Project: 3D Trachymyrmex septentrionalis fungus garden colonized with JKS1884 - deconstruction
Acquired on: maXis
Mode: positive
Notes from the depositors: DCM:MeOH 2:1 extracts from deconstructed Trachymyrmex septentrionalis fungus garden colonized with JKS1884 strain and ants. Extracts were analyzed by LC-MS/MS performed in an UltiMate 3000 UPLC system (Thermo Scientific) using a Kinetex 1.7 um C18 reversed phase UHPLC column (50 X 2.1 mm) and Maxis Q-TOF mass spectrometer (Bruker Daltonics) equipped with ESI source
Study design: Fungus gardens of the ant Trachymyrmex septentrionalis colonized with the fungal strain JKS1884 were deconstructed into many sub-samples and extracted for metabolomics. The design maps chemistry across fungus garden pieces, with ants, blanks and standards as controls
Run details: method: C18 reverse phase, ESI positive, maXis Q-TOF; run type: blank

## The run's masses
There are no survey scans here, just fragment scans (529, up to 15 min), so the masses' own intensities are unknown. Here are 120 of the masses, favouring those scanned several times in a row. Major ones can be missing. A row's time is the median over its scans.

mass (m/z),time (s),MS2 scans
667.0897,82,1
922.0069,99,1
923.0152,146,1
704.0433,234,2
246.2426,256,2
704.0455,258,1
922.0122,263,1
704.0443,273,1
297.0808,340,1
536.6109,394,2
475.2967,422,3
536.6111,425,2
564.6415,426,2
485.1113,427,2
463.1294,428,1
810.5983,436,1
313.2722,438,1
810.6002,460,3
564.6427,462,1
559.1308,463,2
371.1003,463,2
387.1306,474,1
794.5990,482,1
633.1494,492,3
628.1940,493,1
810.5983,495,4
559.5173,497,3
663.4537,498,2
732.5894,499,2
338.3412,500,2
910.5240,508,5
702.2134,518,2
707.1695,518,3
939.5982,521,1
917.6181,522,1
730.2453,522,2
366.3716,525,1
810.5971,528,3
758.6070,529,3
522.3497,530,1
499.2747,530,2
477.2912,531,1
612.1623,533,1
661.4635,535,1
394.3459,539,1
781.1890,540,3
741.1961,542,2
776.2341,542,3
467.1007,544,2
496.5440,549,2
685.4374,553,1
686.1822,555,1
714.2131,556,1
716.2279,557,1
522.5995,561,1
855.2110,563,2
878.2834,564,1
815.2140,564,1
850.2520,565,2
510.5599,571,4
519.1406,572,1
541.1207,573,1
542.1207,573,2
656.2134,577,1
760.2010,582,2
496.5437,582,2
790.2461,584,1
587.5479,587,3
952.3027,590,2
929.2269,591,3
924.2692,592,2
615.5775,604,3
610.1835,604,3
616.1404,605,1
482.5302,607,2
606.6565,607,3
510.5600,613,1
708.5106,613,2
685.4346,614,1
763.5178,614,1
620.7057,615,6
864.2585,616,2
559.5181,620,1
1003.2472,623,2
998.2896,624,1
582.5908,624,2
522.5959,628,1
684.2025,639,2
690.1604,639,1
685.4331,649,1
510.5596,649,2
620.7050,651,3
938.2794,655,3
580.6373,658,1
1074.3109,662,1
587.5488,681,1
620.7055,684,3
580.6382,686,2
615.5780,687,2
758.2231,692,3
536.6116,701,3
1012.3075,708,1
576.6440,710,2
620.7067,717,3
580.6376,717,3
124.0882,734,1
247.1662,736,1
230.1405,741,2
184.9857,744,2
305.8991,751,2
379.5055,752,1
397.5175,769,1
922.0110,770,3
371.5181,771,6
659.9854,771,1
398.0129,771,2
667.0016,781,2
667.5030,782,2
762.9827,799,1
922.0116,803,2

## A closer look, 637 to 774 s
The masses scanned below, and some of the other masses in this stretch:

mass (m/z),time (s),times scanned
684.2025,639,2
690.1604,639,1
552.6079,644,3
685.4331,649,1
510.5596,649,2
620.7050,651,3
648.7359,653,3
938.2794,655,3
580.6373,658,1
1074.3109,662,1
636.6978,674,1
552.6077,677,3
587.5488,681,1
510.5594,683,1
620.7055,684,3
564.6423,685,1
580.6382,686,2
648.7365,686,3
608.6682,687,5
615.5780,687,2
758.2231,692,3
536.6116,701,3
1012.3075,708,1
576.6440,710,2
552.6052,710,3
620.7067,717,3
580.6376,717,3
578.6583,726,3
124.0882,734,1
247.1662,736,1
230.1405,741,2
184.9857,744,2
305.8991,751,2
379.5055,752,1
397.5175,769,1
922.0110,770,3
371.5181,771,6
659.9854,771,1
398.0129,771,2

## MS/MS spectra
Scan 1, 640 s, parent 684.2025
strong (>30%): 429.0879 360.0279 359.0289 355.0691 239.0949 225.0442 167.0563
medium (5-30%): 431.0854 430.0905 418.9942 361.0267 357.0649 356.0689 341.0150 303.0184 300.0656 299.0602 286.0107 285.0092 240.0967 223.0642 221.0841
Likely siloxane background ion. (p = 0.95)

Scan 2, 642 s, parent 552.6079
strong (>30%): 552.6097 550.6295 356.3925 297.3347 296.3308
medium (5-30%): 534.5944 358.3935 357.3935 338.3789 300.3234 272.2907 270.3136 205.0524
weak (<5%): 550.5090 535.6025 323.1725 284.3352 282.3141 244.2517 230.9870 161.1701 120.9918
Tentative composition C37H78NO+.

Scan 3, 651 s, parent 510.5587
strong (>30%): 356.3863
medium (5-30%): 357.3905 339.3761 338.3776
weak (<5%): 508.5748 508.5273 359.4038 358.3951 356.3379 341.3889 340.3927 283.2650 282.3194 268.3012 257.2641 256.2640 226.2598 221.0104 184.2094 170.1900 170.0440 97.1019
Tentative composition C34H72NO+. This scan alone may not settle the call.

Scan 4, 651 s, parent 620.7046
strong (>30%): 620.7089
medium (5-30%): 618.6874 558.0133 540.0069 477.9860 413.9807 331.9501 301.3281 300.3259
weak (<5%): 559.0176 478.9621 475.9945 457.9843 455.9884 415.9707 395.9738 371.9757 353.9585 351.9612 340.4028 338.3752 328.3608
Likely inorganic or metal-containing ion. This scan alone may not settle the call. (p = 0.78)

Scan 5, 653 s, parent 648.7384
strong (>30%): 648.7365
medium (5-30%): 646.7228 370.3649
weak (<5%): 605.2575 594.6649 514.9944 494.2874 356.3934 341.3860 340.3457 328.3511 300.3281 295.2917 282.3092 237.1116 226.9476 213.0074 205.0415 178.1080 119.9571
Tentative composition C45H94N+. This scan alone may not settle the call.

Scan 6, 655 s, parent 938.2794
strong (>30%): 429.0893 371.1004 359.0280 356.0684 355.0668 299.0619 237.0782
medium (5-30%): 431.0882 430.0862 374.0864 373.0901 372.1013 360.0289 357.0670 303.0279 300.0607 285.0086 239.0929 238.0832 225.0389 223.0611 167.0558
Likely siloxane background ion. (p = 0.95)

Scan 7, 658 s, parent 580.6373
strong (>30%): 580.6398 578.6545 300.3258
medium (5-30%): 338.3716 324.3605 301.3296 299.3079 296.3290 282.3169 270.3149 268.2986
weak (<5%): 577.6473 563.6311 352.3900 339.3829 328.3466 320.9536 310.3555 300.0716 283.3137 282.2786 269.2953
Tentative composition C39H82NO+. This scan alone may not settle the call.

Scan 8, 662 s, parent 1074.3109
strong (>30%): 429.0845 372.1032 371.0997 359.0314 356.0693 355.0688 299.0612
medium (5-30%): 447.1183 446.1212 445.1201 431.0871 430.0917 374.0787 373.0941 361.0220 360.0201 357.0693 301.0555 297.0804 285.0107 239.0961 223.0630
Likely siloxane background ion. (p = 0.95)

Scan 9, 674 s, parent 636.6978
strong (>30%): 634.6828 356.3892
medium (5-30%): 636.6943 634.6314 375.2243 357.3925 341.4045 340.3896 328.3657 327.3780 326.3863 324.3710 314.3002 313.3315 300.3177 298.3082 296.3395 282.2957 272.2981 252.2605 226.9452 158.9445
Tentative composition C43H90NO+. This scan alone may not settle the call.

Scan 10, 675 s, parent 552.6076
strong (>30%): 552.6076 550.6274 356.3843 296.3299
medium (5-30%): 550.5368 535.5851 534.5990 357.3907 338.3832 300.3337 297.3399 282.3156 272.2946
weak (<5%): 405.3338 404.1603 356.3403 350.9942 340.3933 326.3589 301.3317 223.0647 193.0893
Tentative composition C37H78NO+.

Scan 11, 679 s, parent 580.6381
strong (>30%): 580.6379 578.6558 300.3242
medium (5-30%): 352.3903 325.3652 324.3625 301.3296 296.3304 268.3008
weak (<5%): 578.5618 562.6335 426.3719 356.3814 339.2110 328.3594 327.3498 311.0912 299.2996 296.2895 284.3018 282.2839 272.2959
Tentative composition C39H82NO+. This scan alone may not settle the call.

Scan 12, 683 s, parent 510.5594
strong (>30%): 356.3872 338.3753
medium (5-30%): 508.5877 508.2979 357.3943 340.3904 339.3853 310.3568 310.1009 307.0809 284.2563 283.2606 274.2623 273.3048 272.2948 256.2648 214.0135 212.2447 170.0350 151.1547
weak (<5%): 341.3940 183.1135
Composition C34H72NO+; not identified further. This scan alone may not settle the call.

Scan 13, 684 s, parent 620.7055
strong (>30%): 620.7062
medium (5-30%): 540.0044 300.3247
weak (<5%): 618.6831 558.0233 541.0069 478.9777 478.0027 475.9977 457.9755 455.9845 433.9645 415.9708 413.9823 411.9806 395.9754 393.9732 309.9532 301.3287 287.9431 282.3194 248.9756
Likely inorganic or metal-containing ion. This scan alone may not settle the call. (p = 0.78)

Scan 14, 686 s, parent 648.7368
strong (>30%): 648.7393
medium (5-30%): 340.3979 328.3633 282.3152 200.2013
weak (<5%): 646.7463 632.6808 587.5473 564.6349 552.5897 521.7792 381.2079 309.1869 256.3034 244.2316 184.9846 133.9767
Tentative composition C45H94N+. This scan alone may not settle the call.

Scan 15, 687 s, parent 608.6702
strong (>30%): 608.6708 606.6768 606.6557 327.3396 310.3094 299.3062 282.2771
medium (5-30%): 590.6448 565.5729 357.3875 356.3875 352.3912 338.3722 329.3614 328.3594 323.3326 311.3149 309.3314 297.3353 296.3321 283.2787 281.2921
Tentative composition C41H86NO+. This scan alone may not settle the call.

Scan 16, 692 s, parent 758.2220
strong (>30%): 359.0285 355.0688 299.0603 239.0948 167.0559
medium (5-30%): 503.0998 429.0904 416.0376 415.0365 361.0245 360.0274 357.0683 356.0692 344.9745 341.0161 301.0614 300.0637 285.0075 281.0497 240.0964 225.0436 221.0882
Likely siloxane background ion. (p = 0.95)

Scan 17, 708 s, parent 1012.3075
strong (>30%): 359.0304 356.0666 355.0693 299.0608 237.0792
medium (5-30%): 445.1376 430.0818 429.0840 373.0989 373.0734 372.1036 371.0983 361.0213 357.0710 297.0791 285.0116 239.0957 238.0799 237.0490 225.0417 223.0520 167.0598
Likely siloxane background ion. (p = 0.95)

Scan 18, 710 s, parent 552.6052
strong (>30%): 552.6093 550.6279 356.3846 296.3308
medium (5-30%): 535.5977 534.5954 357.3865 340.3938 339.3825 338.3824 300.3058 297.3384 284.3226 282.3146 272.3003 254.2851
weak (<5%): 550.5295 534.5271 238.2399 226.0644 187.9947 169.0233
Tentative composition C37H78NO+.

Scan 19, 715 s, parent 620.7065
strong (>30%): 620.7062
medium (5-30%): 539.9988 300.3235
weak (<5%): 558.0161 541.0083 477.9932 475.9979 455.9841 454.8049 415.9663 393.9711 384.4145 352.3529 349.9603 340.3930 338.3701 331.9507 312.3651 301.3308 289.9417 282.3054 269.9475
Likely inorganic or metal-containing ion. This scan alone may not settle the call. (p = 0.76)

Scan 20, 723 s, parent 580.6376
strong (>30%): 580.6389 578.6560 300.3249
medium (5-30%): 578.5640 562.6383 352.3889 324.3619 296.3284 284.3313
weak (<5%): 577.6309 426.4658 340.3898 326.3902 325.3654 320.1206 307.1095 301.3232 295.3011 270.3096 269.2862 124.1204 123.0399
Tentative composition C39H82NO+. This scan alone may not settle the call.

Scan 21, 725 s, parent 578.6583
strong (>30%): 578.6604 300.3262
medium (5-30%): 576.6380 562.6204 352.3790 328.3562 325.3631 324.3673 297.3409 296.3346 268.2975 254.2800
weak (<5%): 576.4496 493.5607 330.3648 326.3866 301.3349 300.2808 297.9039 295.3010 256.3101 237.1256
Tentative composition C40H84N+.

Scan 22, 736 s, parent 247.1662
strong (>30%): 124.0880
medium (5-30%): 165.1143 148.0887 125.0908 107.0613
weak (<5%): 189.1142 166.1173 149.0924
Tentative composition C12H19N6+. (p = 0.74).
Fragment ions: 107.0613: C6H7N2+; 124.0880: C6H10N3+; 165.1143: C8H13N4+ loss of C4H6N2

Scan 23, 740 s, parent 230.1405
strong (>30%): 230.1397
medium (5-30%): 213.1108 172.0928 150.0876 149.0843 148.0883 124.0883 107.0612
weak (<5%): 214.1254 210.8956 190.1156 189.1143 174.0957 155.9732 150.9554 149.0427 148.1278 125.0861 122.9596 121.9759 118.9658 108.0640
Tentative composition C12H16N5+. This scan alone may not settle the call.

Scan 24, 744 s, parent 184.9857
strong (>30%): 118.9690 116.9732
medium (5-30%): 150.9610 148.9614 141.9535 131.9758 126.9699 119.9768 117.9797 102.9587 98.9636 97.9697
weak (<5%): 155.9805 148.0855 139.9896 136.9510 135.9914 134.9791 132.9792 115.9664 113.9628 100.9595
Likely inorganic or metal-containing ion. (p = 0.80)

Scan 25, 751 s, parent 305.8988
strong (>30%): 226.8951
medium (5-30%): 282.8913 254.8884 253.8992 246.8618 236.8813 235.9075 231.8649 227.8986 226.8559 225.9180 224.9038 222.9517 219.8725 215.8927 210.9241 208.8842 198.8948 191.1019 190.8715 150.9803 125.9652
Likely inorganic or metal-containing ion. (p = 0.65)

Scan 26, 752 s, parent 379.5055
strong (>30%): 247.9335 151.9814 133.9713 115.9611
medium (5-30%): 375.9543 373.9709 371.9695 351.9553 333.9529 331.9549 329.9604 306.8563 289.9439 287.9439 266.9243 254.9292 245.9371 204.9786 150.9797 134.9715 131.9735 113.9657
Likely inorganic or metal-containing ion. (p = 0.65)

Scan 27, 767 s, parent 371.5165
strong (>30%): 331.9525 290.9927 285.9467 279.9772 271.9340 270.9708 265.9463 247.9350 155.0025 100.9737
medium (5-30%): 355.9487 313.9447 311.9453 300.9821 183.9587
Likely inorganic or metal-containing ion. (p = 0.65)

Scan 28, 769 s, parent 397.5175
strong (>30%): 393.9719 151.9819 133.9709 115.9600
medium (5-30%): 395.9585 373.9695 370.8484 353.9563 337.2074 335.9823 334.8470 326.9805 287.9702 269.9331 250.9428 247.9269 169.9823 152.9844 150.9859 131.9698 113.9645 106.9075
Likely inorganic or metal-containing ion. (p = 0.80)

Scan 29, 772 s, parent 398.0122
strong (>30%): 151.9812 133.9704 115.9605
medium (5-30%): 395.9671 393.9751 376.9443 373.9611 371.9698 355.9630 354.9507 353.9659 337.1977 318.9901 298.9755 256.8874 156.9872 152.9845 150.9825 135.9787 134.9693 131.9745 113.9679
Likely inorganic or metal-containing ion. (p = 0.80)

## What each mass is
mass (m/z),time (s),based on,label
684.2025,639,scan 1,probably a siloxane background ion
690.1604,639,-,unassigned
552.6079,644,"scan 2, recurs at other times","tentatively C37H78NO+ (perhaps background, or a peak's tail)"
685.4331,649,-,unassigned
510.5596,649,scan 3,tentatively C34H72NO+
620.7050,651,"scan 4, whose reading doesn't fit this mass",unassigned
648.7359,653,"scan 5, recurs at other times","tentatively C45H94N+ (perhaps background, or a peak's tail)"
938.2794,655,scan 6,probably a siloxane background ion
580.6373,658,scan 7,tentatively C39H82NO+
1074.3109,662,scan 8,probably a siloxane background ion
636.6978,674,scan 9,tentatively C43H90NO+
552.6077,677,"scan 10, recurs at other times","tentatively C37H78NO+ (perhaps background, or a peak's tail)"
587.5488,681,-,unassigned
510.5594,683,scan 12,probably C34H72NO+
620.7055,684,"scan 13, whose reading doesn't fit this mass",unassigned
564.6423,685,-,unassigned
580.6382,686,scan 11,tentatively C39H82NO+
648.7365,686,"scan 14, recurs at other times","tentatively C45H94N+ (perhaps background, or a peak's tail)"
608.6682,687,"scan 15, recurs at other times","tentatively C41H86NO+ (perhaps background, or a peak's tail)"
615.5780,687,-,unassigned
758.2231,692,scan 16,probably a siloxane background ion
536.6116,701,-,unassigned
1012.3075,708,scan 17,probably a siloxane background ion
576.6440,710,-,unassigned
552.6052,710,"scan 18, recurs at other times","tentatively C37H78NO+ (perhaps background, or a peak's tail)"
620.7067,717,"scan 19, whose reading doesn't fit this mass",unassigned
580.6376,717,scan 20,tentatively C39H82NO+
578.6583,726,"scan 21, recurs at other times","tentatively C40H84N+ (perhaps background, or a peak's tail)"
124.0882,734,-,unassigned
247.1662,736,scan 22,tentatively C12H19N6+
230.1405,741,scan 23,tentatively C12H16N5+
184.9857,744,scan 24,probably an inorganic or metal-containing ion
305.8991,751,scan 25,probably an inorganic or metal-containing ion
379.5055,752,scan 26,probably an inorganic or metal-containing ion
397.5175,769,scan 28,probably an inorganic or metal-containing ion
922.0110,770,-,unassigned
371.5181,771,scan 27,probably an inorganic or metal-containing ion
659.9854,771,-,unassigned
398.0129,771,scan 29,probably an inorganic or metal-containing ion